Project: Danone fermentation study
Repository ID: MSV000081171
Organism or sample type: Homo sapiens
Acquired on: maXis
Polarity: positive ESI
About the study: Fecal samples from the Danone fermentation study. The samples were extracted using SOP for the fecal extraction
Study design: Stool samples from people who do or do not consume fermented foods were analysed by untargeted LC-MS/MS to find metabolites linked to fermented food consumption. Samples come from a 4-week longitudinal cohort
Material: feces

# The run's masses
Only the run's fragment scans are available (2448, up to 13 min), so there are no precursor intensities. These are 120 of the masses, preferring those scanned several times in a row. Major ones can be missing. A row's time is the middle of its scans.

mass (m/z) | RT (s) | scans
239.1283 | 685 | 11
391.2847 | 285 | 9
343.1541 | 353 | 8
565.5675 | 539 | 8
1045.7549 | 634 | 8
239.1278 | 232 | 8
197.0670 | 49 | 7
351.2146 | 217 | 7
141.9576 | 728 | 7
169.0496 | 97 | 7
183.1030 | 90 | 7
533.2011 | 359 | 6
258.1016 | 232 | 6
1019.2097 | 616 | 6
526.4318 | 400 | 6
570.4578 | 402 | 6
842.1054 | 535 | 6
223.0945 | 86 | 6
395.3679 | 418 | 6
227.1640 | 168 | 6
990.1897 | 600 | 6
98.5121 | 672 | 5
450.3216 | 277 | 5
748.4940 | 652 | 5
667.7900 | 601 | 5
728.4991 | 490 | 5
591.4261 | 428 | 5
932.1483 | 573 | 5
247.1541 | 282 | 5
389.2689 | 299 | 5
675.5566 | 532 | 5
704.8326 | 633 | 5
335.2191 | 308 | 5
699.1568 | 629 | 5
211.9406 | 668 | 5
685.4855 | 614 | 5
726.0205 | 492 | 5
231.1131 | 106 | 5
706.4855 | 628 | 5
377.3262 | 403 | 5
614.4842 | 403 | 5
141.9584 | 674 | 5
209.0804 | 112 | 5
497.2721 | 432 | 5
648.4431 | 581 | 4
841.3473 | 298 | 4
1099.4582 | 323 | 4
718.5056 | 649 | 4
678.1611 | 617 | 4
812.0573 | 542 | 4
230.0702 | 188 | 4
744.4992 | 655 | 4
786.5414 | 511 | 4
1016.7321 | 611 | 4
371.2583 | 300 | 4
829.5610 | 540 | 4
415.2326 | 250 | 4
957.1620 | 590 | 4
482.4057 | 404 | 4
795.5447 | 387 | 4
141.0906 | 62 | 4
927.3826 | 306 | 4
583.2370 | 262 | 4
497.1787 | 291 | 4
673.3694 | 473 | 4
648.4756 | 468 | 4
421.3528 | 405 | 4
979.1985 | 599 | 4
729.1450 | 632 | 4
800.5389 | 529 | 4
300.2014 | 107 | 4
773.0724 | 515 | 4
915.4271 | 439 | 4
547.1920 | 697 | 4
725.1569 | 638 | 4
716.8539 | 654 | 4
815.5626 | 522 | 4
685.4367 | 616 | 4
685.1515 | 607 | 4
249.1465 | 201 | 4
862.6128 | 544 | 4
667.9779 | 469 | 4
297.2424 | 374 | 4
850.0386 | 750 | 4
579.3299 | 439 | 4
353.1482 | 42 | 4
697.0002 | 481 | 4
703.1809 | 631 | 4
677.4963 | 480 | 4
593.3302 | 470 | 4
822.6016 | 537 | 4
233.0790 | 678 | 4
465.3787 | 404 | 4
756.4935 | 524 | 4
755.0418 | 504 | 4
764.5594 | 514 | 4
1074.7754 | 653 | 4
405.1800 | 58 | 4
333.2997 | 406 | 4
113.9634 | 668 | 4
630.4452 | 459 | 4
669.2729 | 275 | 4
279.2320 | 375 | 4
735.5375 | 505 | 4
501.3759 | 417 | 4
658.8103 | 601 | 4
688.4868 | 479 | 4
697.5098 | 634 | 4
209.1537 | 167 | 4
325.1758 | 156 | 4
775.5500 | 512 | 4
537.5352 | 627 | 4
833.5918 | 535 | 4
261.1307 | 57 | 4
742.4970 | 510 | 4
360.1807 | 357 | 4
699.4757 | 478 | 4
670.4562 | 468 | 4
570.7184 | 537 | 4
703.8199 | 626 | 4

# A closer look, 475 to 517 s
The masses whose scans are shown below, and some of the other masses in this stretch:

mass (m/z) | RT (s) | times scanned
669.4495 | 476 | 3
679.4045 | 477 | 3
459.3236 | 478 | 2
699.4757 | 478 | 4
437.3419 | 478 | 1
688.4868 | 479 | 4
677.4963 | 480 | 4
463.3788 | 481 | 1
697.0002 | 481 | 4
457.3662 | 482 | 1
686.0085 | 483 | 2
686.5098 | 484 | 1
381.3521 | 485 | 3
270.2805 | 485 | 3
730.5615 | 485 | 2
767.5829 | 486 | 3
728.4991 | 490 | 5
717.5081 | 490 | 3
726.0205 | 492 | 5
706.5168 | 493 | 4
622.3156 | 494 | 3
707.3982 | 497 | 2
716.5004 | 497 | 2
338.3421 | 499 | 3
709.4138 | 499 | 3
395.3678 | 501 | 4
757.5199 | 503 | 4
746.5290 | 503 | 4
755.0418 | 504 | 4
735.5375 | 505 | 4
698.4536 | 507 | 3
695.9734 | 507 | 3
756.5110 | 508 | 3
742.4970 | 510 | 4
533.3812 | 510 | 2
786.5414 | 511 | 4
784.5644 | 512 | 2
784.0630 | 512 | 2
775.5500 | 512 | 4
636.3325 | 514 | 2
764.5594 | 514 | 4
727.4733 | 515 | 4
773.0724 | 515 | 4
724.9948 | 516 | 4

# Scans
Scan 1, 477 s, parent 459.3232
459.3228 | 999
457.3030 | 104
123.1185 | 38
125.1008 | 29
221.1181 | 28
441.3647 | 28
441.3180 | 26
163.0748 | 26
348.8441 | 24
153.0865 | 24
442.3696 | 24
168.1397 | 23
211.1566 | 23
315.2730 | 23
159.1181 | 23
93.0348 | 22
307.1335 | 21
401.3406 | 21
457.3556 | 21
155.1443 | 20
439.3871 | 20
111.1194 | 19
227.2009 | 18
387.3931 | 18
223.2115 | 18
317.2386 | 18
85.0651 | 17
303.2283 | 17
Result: Ion formula probably C30H44NaO2+. Another ion of the same compound would help confirm this.

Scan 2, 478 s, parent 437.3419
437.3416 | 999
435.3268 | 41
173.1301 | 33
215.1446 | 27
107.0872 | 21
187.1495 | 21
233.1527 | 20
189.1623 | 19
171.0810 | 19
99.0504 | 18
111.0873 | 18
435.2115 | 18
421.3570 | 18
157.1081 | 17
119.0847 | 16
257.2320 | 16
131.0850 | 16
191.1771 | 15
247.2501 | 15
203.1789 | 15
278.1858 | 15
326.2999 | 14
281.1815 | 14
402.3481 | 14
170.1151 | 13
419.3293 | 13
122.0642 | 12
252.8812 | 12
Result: Ion formula probably C30H45O2+.

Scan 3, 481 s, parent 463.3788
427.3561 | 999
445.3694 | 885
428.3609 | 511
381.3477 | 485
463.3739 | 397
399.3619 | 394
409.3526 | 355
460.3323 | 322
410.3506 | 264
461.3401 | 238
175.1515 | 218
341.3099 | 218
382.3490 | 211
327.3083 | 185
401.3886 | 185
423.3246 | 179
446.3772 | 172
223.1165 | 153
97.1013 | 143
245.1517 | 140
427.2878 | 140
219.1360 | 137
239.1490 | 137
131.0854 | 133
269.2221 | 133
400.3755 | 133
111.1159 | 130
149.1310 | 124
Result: Ion formula C29H51O4+; adduct and structure open.

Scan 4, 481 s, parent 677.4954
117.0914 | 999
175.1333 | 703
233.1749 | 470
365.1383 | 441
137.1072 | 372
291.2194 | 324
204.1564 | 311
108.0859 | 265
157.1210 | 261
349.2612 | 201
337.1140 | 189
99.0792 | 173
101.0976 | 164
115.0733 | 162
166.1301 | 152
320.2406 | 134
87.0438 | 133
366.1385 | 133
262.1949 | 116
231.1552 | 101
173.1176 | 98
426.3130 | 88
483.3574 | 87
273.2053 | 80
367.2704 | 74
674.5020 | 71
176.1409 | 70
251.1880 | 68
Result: Ion formula probably C40H69O8+. This scan alone may not settle the call.

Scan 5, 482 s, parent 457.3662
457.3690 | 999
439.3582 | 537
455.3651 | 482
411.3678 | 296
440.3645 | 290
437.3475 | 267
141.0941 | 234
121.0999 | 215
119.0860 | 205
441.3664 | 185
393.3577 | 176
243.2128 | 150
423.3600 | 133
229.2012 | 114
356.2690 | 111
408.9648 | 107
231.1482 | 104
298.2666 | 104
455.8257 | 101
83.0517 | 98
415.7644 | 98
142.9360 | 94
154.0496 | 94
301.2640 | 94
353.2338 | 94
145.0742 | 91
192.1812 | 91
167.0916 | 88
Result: Ion formula probably C30H49O3+.

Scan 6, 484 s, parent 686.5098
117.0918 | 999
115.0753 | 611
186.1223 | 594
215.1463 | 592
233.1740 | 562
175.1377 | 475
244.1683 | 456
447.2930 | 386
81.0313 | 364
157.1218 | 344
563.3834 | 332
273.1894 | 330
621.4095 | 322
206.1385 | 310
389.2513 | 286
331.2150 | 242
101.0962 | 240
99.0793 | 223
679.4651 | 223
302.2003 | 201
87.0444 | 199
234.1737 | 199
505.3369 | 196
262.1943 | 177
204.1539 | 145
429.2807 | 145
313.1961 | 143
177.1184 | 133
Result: Small ions: 157.1218 C9H17O2+, 115.0753 C6H11O2+, 101.0962 C6H13O+, 87.0444 C4H7O2+.

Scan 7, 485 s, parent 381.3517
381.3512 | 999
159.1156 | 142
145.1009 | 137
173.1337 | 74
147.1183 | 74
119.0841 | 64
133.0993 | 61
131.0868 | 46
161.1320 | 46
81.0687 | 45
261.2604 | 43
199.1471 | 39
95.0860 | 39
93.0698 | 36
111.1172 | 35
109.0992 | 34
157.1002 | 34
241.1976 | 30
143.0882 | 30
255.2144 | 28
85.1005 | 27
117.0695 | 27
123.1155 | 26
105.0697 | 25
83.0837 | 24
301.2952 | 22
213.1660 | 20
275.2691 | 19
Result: Ion formula probably C28H45+. This scan alone may not settle the call.

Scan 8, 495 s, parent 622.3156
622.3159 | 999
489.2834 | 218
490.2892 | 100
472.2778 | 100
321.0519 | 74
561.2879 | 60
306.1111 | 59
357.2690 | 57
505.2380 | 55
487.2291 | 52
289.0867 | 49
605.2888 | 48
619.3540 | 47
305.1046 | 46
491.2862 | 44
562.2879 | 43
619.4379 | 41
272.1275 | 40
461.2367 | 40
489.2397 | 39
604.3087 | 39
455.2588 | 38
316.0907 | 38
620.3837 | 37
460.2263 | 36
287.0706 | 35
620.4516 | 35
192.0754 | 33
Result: Ranked ion formulas (unconfirmed): C31H48N3O8S+, score 0.33. Mass differences fit NH3 to 605.2888.

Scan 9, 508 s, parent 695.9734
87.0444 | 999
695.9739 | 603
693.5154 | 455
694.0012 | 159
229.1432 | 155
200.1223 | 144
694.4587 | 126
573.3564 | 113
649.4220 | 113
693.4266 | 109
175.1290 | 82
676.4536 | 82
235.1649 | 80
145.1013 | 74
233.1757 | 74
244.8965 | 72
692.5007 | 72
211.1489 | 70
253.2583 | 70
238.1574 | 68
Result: Small ions: 145.1013 C11H13+, 87.0444 C4H7O2+.

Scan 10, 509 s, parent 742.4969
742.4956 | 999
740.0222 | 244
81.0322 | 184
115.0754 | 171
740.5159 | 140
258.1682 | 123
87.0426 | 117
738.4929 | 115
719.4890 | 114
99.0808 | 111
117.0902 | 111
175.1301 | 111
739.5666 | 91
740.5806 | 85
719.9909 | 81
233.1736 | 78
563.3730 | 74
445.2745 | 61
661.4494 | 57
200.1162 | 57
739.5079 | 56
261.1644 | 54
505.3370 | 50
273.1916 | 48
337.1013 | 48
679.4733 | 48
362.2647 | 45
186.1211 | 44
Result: Small ions: 115.0754 C6H11O2+, 99.0808 C6H11O+.

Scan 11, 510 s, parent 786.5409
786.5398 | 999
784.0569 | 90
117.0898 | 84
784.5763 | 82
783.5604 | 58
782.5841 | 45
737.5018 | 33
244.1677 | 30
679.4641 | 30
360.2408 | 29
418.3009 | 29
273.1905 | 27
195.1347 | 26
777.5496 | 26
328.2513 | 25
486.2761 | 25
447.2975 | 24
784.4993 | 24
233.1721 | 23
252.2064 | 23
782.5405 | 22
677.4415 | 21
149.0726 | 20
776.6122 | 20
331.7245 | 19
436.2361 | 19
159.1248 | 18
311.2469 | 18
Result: Ion formula probably C46H77NO7P+. This scan alone may not settle the call.

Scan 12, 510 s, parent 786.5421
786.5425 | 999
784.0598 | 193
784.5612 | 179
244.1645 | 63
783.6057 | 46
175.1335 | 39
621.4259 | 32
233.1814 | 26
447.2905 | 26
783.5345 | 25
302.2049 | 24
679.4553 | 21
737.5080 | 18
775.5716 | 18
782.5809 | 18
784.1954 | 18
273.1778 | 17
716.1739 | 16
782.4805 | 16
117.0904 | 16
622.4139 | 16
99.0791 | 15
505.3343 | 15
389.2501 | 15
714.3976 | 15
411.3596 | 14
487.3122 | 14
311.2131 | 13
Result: Ion formula probably C46H77NO7P+. This scan alone may not settle the call.

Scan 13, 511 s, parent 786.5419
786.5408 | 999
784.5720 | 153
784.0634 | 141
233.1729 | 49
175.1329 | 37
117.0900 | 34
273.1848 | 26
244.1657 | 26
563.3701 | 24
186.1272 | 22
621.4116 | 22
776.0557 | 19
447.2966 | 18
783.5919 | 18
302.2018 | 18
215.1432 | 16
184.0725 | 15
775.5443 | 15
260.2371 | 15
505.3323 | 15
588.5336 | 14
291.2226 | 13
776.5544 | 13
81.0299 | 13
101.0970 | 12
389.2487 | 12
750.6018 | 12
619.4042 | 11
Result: Ion formula probably C46H77NO7P+. This scan alone may not settle the call.

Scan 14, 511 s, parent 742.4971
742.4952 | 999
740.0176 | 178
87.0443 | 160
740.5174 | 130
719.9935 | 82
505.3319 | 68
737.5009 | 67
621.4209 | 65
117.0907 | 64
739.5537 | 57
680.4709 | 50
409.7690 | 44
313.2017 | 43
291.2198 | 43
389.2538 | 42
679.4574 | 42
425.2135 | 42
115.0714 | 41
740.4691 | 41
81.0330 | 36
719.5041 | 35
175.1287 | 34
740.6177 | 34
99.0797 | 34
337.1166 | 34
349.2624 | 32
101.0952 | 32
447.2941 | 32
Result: Small ions: 117.0907 C6H13O2+, 87.0443 C4H7O2+, 81.0330 C5H5O+.

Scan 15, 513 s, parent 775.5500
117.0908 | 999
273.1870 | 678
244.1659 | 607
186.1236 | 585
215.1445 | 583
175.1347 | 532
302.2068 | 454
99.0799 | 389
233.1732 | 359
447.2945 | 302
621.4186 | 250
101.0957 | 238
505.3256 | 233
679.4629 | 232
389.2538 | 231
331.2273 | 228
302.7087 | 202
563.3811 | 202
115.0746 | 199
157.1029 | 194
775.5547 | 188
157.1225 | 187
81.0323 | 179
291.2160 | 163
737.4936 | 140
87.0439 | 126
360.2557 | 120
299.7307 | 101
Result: Small ions: 157.1225 C9H17O2+, 117.0908 C6H13O2+, 101.0957 C6H13O+, 99.0799 C6H11O+, 87.0439 C4H7O2+.

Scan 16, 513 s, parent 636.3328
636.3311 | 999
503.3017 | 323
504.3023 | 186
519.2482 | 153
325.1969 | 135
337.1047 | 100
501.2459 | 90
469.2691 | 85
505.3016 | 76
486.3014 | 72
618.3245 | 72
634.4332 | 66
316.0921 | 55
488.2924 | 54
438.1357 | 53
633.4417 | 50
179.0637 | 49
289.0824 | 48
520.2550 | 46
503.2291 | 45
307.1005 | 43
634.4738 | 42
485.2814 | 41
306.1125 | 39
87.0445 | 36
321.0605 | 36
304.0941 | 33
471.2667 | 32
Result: Small ions: 87.0445 C4H7O2+.

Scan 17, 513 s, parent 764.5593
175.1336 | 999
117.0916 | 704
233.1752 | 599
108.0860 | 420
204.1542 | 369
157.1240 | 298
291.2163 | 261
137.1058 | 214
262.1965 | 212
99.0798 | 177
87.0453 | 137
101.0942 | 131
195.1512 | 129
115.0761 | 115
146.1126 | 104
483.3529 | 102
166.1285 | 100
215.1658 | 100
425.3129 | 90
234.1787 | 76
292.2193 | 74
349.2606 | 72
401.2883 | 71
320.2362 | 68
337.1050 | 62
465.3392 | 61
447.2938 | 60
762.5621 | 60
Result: A weak lead: PC 36:4, C44H80NO8P, [M+H-H2O]+. This scan alone may not settle the call. (p = 0.68).
Fragment ions: 99.0798: C6H11O+; 115.0761: C6H11O2+; 117.0916: C6H13O2+; 175.1336: C9H19O3+; 215.1658: C15H21N+•; 233.1752: C12H25O4+; 320.2362: C23H30N+

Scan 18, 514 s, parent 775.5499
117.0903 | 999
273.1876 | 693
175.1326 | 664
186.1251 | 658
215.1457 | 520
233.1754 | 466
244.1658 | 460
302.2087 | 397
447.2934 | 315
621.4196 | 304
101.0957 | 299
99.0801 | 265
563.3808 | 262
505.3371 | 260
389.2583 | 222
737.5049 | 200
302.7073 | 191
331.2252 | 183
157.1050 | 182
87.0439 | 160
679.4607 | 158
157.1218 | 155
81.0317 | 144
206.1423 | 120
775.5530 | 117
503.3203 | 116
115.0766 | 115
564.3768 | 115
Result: Small ions: 157.1218 C9H17O2+, 101.0957 C6H13O+, 99.0801 C6H11O+, 87.0439 C4H7O2+.

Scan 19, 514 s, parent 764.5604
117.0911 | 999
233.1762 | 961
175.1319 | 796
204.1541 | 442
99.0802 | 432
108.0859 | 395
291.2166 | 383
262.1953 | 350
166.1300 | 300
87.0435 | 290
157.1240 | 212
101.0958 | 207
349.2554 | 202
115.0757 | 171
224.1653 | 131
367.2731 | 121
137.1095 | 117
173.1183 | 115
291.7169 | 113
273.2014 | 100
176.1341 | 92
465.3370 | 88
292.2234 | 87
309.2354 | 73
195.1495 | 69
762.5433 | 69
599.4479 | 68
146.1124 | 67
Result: A weak lead: PC 36:4, C44H80NO8P, [M+H-H2O]+. This scan alone may not settle the call. (p = 0.68).
Fragment ions: 87.0435: C4H7O2+; 99.0802: C6H11O+; 101.0958: C6H13O+; 115.0757: C6H11O2+; 117.0911: C6H13O2+; 175.1319: C9H19O3+; 233.1762: C15H23NO+•

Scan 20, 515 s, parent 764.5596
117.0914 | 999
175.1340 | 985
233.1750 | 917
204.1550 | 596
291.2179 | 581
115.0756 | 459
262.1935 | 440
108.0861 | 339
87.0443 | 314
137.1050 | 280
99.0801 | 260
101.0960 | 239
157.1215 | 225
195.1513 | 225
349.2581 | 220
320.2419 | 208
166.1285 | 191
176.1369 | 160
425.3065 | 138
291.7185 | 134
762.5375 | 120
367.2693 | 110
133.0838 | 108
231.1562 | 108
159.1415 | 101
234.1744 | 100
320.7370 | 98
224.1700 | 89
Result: A weak lead: PC 36:4, C44H80NO8P, [M+H-H2O]+. This scan alone may not settle the call. (p = 0.68).
Fragment ions: 87.0443: C4H7O2+; 99.0801: C6H11O+; 101.0960: C6H13O+; 115.0756: C6H11O2+; 117.0914: C6H13O2+; 157.1215: C9H17O2+; 233.1750: C12H25O4+; 291.2179: C18H29NO2+•

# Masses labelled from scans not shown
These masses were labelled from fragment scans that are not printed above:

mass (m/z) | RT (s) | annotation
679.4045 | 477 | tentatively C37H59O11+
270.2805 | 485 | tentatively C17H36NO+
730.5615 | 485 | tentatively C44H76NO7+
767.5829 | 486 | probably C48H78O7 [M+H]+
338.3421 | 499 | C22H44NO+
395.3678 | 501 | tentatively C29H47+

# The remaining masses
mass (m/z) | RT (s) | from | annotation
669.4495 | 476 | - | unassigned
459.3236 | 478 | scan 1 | tentatively C30H44NaO2+
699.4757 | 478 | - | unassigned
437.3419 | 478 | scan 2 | tentatively C30H45O2+
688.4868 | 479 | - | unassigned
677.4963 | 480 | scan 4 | tentatively C40H69O8+
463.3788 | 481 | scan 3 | probably C29H51O4+
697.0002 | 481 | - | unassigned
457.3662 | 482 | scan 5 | tentatively C30H49O3+
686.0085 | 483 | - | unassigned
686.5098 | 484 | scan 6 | unassigned
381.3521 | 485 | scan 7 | tentatively C28H45+
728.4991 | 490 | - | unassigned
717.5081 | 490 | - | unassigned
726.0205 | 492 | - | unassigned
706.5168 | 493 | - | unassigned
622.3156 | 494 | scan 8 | unassigned
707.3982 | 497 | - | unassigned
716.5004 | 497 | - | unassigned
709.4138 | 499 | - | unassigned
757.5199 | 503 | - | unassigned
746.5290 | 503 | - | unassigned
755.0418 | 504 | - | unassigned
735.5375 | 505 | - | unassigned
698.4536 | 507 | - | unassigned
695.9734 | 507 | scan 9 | unassigned
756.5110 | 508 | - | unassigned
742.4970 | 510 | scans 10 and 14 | unassigned
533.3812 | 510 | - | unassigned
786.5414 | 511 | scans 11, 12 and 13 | tentatively C46H77NO7P+
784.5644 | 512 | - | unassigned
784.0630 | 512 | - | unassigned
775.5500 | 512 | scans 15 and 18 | unassigned
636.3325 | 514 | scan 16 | unassigned
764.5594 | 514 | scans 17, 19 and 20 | tentatively PC 36:4, C44H80NO8P [M+H-H2O]+
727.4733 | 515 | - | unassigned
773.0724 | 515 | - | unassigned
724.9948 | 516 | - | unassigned